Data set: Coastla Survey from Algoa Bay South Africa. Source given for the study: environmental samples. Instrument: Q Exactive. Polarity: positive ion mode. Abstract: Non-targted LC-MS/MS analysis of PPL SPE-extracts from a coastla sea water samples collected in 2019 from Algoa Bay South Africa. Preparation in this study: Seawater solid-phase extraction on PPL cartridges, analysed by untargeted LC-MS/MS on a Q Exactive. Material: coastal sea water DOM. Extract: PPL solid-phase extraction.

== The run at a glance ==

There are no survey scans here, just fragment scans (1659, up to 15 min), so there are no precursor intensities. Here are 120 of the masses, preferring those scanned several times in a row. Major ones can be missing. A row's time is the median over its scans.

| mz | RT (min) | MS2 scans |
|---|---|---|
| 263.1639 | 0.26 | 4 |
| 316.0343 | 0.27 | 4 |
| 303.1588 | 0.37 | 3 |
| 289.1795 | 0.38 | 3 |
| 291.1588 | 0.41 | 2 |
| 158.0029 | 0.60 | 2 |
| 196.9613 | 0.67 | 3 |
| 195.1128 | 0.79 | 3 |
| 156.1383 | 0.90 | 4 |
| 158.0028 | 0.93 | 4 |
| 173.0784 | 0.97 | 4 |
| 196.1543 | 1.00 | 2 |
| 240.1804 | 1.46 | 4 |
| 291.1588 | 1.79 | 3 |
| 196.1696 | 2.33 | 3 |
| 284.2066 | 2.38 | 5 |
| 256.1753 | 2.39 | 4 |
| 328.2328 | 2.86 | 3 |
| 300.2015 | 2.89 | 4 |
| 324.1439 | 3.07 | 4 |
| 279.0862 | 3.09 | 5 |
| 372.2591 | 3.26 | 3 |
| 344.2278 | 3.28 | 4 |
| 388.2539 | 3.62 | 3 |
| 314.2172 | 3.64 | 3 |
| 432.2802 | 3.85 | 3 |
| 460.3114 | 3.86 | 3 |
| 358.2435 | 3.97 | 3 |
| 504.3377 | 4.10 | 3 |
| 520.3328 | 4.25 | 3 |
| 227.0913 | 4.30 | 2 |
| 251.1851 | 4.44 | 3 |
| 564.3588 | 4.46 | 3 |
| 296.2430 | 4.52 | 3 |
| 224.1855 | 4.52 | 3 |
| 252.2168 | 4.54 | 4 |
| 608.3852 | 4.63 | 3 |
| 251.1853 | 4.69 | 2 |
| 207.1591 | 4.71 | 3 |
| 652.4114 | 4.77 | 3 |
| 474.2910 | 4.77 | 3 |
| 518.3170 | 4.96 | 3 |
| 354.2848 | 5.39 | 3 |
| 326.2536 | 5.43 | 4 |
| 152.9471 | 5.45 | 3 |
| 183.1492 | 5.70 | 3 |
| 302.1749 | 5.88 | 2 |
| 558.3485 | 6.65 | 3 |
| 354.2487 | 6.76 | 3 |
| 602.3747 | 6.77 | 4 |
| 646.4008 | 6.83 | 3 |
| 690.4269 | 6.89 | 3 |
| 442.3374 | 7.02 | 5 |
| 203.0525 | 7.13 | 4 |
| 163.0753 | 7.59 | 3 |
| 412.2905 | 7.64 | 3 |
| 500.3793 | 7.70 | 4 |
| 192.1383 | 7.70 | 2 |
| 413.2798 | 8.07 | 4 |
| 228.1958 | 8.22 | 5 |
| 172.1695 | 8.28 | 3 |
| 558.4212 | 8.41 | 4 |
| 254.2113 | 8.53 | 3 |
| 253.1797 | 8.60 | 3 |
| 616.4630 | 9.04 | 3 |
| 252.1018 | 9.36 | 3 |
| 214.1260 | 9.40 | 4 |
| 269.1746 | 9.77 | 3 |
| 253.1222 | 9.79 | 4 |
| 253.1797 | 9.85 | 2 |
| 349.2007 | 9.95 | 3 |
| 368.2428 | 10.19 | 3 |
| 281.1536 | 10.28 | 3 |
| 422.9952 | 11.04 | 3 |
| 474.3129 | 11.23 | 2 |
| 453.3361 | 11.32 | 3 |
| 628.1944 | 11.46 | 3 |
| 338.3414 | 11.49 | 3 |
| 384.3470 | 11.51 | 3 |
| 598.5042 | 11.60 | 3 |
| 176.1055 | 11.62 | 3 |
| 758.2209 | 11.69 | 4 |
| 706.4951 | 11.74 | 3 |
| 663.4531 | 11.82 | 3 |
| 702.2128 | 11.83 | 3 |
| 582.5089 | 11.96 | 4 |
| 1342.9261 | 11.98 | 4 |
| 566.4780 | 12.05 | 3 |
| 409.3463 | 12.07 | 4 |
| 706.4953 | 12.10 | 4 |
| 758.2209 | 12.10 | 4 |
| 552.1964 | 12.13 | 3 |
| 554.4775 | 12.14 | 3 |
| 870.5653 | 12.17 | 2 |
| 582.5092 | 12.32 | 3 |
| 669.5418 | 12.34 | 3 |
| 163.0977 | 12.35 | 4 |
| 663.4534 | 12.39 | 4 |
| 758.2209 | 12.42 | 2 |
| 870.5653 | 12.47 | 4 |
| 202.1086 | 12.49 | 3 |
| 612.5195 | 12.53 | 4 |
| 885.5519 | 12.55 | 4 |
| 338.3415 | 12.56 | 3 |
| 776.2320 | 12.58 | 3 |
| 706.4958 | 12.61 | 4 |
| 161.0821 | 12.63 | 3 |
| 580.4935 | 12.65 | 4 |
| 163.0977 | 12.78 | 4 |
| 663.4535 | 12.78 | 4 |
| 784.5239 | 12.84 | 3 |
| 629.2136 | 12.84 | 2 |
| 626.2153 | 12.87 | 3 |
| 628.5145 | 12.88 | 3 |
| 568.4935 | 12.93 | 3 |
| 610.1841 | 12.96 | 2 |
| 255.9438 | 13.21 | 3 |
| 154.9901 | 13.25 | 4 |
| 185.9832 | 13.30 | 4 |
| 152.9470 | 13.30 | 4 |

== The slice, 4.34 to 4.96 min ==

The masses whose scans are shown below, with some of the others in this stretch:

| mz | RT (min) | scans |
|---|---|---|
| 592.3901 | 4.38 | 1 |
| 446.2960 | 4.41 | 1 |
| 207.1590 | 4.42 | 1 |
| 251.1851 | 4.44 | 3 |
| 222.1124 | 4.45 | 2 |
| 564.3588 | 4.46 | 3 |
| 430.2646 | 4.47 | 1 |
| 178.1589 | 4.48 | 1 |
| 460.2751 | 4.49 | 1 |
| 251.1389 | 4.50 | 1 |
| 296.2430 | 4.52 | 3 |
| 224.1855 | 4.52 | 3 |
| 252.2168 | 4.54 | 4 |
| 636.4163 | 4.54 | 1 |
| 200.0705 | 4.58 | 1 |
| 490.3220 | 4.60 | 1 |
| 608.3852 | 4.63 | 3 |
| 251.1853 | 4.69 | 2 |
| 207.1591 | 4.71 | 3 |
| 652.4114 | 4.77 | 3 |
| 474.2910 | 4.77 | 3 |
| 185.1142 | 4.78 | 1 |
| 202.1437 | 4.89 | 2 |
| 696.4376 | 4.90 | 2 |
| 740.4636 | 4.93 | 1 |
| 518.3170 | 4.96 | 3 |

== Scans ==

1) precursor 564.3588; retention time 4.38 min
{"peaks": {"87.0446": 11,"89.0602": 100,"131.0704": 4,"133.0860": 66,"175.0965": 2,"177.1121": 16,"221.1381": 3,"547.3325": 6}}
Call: Putatively dodecaethylene glycol (C24H50O13, [M+NH4]+): OCCOCCOCCOCCOCCOCCOCCOCCOCCOCCOCCOCCO.
Peak assignments: 547.3325 C24H51O13+ (NH3 lost) | 221.1381 C10H21O5+ (*CCOCCOCCOCCOCCO) | 177.1121 C8H17O4+ (*CCOCCOCCOCCO) | 175.0965 C8H15O4+ | 133.0860 C6H13O3+ (*CCOCCOCCO) | 131.0704 C6H11O3+ | 89.0602 C4H9O2+ (*CCOCCO) | 87.0446 C4H7O2+

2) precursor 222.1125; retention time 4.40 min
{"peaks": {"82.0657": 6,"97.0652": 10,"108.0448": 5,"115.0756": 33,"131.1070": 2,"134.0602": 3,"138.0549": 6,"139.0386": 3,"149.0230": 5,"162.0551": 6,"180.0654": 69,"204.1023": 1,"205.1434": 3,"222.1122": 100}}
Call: Ion C12H16NO3+, likely [M+H]+ of C12H15NO3; structure open.
Peak assignments: 222.1122 C12H16NO3+ precursor | 180.0654 C9H10NO3+ (C3H6 lost) | 162.0551 C9H8NO2+ (C3H8O lost) | 149.0230 C8H5O3+ (C4H11N lost) | 139.0386 C7H7O3+ (C5H9N lost) | 138.0549 C7H8NO2+ (C5H8O lost) | 134.0602 C8H8NO+ (C4H8O2 lost) | 115.0756 C6H11O2+ | 108.0448 C6H6NO+ | 97.0652 C6H9O+ | 82.0657 C5H8N+

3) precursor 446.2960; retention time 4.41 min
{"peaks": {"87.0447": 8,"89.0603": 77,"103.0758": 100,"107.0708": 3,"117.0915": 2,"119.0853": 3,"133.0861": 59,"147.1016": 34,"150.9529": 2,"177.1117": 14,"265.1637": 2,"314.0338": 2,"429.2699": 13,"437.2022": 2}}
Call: Ion C19H44NO10+, likely [M+NH4]+ of C19H40O10; structure open.
Possible structures for C19H40O10 [M+NH4]+ (probability): nonaethylene glycol monomethyl ether, COCCOCCOCCOCCOCCOCCOCCOCCOCCO (50%) | something else (50%)
Peak assignments: 429.2699 C19H41O10+ (NH3 lost) | 177.1117 C8H17O4+ | 147.1016 C7H15O3+ | 133.0861 C6H13O3+ | 103.0758 C5H11O2+ | 89.0603 C4H9O2+ | 87.0447 C4H7O2+

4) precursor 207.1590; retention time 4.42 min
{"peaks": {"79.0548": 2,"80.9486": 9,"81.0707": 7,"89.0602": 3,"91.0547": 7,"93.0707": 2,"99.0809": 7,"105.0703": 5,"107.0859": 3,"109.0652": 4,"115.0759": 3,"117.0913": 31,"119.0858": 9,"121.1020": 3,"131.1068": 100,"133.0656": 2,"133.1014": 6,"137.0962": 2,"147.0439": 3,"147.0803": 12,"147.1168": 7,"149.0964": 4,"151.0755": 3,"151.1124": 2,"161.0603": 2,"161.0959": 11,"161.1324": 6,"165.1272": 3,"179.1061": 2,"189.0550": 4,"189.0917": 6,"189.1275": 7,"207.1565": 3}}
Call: Ion C10H23O4+, likely [M+H]+ of C10H22O4; structure open. Likely class: Organooxygen compounds.
Peak assignments: 131.1068 C7H15O2+ (C3H8O2 lost) | 119.0858 C9H11+ | 117.0913 C6H13O2+ (C4H10O2 lost) | 105.0703 C8H9+ | 99.0809 C6H11O+ | 91.0547 C7H7+ | 81.0707 C6H9+

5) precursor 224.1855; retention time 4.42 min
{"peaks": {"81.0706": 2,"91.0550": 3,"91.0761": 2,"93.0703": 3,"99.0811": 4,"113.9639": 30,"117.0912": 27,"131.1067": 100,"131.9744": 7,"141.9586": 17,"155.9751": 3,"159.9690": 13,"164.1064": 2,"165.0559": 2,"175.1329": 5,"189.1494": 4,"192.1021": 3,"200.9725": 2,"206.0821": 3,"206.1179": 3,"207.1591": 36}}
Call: Ion C10H26NO4+, likely [M+NH4]+ of C10H22O4; structure open.
Possible structures for C10H22O4 [M+NH4]+ (probability): COCC(C)OCC(C)OCC(C)O (14%) | 3-[3-(3-methoxypropoxy)propoxy]propan-1-ol, COCCCOCCCOCCCO (5%) | something else (81%)
Peak assignments: 207.1591 C10H23O4+ (NH3 lost) | 175.1329 C9H19O3+ | 131.1067 C7H15O2+ | 117.0912 C6H13O2+

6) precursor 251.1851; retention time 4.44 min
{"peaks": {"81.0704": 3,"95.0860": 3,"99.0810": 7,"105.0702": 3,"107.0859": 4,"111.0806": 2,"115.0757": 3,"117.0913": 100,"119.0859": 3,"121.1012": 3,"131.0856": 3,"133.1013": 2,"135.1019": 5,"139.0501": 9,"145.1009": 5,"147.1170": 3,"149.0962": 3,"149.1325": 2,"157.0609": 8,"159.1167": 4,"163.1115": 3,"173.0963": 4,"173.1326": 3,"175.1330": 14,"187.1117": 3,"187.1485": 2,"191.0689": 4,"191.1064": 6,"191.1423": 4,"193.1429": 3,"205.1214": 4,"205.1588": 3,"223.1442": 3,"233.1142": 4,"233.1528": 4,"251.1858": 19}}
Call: Ion C12H27O5+, likely [M+H]+ of C12H26O5; structure open.
Possible structures for C12H26O5 [M+H]+ (probability): Tetrapropylene glycol, CC(O)COC(C)COC(C)COC(C)CO (16%) | 3-[3-[3-(3-hydroxypropoxy)propoxy]propoxy]propan-1-ol, OCCCOCCCOCCCOCCCO (7%) | CC(O)COC(C)COCC(C)OCC(C)O (6%) | CC(O)COCC(C)OC(C)COCC(C)O (4%) | something else (67%)
Peak assignments: 251.1858 C12H27O5+ precursor | 175.1330 C9H19O3+ (C3H8O2 lost) | 135.1019 C6H15O3+ | 117.0913 C6H13O2+ | 99.0810 C6H11O+

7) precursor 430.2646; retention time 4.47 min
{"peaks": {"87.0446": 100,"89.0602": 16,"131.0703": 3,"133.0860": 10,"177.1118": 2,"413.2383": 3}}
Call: Ion C18H40NO10+, likely [M+NH4]+ of C18H36O10; structure open.
Possible structures for C18H36O10 [M+NH4]+ (probability): CC(=O)OCCOCCOCCOCCOCCOCCOCCOCCO (in silico) (19%) | OCCOCCOCCOC=COCCOCCOCCOCCOCCO (4%) | something else (77%)
Peak assignments: 133.0860 C6H13O3+ | 89.0602 C4H9O2+ | 87.0446 C4H7O2+

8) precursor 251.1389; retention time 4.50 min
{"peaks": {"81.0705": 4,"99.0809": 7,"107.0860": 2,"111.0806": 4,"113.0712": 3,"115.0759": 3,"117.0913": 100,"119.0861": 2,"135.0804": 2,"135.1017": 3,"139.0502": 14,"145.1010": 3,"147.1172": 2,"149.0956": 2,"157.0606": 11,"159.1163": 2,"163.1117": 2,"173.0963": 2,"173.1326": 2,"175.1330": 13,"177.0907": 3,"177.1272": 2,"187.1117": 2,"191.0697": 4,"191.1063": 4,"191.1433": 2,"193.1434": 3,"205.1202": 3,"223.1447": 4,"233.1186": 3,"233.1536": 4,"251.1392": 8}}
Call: Ion formula probably C13H19N2O3+.
Possible structures for C13H18N2O3 [M+H]+ (probability): Heptabarb, CCC1(C2=CCCCCC2)C(=O)NC(=O)NC1=O (47%) | something else (53%)
Peak assignments: 251.1392 C13H19N2O3+ precursor | 157.0606 C6H9N2O3+ (C7H10 lost) | 139.0502 C6H7N2O2+ | 117.0913 C6H13O2+ | 111.0806 C7H11O+ | 99.0809 C6H11O+

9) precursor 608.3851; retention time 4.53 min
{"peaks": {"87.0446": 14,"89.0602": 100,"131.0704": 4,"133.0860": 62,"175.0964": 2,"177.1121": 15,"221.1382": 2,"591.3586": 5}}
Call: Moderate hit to HO-PEG13-OH, OCCOCCOCCOCCOCCOCCOCCOCCOCCOCCOCCOCCOCCO; C26H54O14 as [M+NH4]+. The formula is firmer than the structure.
Peak assignments: 221.1382 C10H21O5+ | 177.1121 C8H17O4+ | 133.0860 C6H13O3+ | 89.0602 C4H9O2+ | 87.0446 C4H7O2+

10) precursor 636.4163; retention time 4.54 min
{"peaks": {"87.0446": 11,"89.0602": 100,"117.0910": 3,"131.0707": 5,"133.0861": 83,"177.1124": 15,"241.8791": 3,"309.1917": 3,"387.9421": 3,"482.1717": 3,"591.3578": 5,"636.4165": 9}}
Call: Ion C28H62NO14+, likely [M+NH4]+ of C28H58O14; structure open. Likely class: Organooxygen compounds.
Possible structures for C28H58O14 [M+NH4]+ (probability): CCOCCOCCOCCOCCOCCOCCOCCOCCOCCOCCOCCOCCOCCO (19%) | OCCOCCOCCOCCOCCOCCOCCCCOCCOCCOCCOCCOCCOCCO (in silico) (13%) | something else (68%)
Peak assignments: 636.4165 C28H62NO14+ precursor | 177.1124 C8H17O4+ | 133.0861 C6H13O3+ | 131.0707 C6H11O3+ | 89.0602 C4H9O2+ | 87.0446 C4H7O2+

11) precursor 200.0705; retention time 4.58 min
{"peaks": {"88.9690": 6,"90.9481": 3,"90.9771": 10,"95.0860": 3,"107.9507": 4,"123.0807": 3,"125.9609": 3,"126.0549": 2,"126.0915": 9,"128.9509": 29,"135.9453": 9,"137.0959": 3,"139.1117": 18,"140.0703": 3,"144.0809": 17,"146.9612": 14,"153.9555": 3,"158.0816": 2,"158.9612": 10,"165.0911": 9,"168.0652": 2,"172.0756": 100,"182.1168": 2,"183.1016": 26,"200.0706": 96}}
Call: Composition C12H10NO2+; not identified further.
Peak assignments: 200.0706 C12H10NO2+ precursor | 172.0756 C11H10NO+ (CO lost) | 144.0809 C10H10N+ (C2O2 lost)

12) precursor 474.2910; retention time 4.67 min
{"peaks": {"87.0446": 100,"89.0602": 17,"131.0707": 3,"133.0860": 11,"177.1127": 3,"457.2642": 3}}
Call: Ion C20H44NO11+, likely [M+NH4]+ of C20H40O11; structure open.
Possible structures for C20H40O11 [M+NH4]+ (probability): CC(=O)OCCOCCOCCOCCOCCOCCOCCOCCOCCO (in silico) (23%) | something else (77%)
Peak assignments: 133.0860 C6H13O3+ | 89.0602 C4H9O2+ | 87.0446 C4H7O2+

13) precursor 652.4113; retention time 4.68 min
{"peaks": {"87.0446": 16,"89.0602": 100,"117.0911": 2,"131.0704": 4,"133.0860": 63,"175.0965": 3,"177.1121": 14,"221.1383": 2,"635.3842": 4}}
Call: C28H58O15, [M+NH4]+: HO-PEG14-OH or an isomer (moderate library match). OCCOCCOCCOCCOCCOCCOCCOCCOCCOCCOCCOCCOCCOCCO.
Peak assignments: 221.1383 C10H21O5+ | 177.1121 C8H17O4+ | 175.0965 C8H15O4+ | 133.0860 C6H13O3+ | 131.0704 C6H11O3+ | 117.0911 C6H13O2+ | 89.0602 C4H9O2+ | 87.0446 C4H7O2+

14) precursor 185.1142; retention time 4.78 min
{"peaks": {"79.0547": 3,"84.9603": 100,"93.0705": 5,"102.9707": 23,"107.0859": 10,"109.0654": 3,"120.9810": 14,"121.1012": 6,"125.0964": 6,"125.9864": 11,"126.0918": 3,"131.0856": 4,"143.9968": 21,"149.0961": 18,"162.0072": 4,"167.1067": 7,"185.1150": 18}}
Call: Unknown.

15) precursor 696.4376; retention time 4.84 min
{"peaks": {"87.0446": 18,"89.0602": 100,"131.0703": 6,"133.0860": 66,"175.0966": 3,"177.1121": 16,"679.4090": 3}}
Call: Likely HO-PEG15-OH, OCCOCCOCCOCCOCCOCCOCCOCCOCCOCCOCCOCCOCCOCCOCCO (C30H62O16, [M+NH4]+).
Possible structures for C30H62O16 [M+NH4]+ (probability): HO-PEG15-OH, OCCOCCOCCOCCOCCOCCOCCOCCOCCOCCOCCOCCOCCOCCOCCO (89%) | something else (11%)
Peak assignments: 177.1121 C8H17O4+ (*CCOCCOCCOCCO) | 133.0860 C6H13O3+ (*CCOCCOCCO) | 131.0703 C6H11O3+ | 89.0602 C4H9O2+ (*CCOCCO) | 87.0446 C4H7O2+

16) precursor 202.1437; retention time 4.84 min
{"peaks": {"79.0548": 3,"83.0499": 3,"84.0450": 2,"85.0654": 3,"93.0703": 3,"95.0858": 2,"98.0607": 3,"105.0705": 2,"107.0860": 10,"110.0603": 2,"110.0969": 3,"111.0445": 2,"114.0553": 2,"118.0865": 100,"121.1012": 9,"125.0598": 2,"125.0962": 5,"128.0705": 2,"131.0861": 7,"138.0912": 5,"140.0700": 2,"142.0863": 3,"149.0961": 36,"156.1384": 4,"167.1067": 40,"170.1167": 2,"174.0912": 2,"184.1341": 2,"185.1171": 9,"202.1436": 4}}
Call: Ion C10H20NO3+, likely [M+H]+ of C10H19NO3; structure open.
Peak assignments: 202.1436 C10H20NO3+ precursor | 185.1171 C10H17O3+ (NH3 lost) | 167.1067 C10H15O2+ (H2O + NH3 lost) | 156.1384 C9H18NO+ (CH2O2 lost) | 149.0961 C10H13O+ (2 H2O + NH3 lost) | 138.0912 C8H12NO+ | 131.0861 C10H11+ | 125.0962 C8H13O+ (C2H7NO2 lost) | 121.1012 C9H13+ | 118.0865 C5H12NO2+ (C5H8O lost) | 107.0860 C8H11+

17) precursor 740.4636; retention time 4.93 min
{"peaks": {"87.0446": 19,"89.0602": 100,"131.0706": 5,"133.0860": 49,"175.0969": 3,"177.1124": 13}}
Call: Likely HO-PEG16-OH, OCCOCCOCCOCCOCCOCCOCCOCCOCCOCCOCCOCCOCCOCCOCCOCCO (C32H66O17, [M+NH4]+).
Possible structures for C32H66O17 [M+NH4]+ (probability): HO-PEG16-OH, OCCOCCOCCOCCOCCOCCOCCOCCOCCOCCOCCOCCOCCOCCOCCOCCO (84%) | something else (16%)
Peak assignments: 177.1124 C8H17O4+ (*CCOCCOCCOCCO) | 133.0860 C6H13O3+ (*CCOCCOCCO) | 131.0706 C6H11O3+ | 89.0602 C4H9O2+ (*CCOCCO) | 87.0446 C4H7O2+

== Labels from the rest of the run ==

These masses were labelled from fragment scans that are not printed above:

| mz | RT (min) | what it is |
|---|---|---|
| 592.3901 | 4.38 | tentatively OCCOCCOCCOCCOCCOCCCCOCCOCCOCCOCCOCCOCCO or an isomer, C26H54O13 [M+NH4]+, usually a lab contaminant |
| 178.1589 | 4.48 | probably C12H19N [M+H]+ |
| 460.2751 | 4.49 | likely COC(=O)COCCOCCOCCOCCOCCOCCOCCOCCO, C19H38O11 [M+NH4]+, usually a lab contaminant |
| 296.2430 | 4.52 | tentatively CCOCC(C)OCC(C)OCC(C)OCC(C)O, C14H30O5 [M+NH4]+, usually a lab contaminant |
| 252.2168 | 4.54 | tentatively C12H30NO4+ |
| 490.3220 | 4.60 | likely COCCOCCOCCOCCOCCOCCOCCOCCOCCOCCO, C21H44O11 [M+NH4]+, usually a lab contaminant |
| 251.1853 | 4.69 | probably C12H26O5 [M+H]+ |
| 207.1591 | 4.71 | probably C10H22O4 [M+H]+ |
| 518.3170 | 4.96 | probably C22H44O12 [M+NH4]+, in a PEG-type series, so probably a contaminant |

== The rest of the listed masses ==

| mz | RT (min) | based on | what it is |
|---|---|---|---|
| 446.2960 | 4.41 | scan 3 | probably C19H40O10 [M+NH4]+, in a PEG-type series, so probably a contaminant |
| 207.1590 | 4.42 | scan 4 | probably C10H22O4 [M+H]+ |
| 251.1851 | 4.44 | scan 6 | probably C12H26O5 [M+H]+ |
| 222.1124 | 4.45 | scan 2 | probably C12H15NO3 [M+H]+ |
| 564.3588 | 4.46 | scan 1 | putatively dodecaethylene glycol, C24H50O13 [M+NH4]+, usually a lab contaminant |
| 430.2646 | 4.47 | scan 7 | probably C18H36O10 [M+NH4]+, in a PEG-type series, so probably a contaminant |
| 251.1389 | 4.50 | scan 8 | tentatively C13H19N2O3+ |
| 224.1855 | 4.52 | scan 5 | probably C10H22O4 [M+NH4]+ |
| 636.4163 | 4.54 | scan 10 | probably C28H58O14 [M+NH4]+, in a PEG-type series, so probably a contaminant |
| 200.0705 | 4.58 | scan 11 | C12H10NO2+ |
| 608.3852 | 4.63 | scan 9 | tentatively HO-PEG13-OH or an isomer, C26H54O14 [M+NH4]+, usually a lab contaminant |
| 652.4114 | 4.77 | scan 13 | tentatively HO-PEG14-OH or an isomer, C28H58O15 [M+NH4]+, usually a lab contaminant |
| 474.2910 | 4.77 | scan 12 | probably C20H40O11 [M+NH4]+, in a PEG-type series, so probably a contaminant |
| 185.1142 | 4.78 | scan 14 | unlabelled |
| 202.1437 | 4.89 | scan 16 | probably C10H19NO3 [M+H]+ |
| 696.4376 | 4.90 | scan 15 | likely HO-PEG15-OH, C30H62O16 [M+NH4]+, usually a lab contaminant |
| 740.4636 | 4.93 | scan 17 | likely HO-PEG16-OH, C32H66O17 [M+NH4]+, usually a lab contaminant |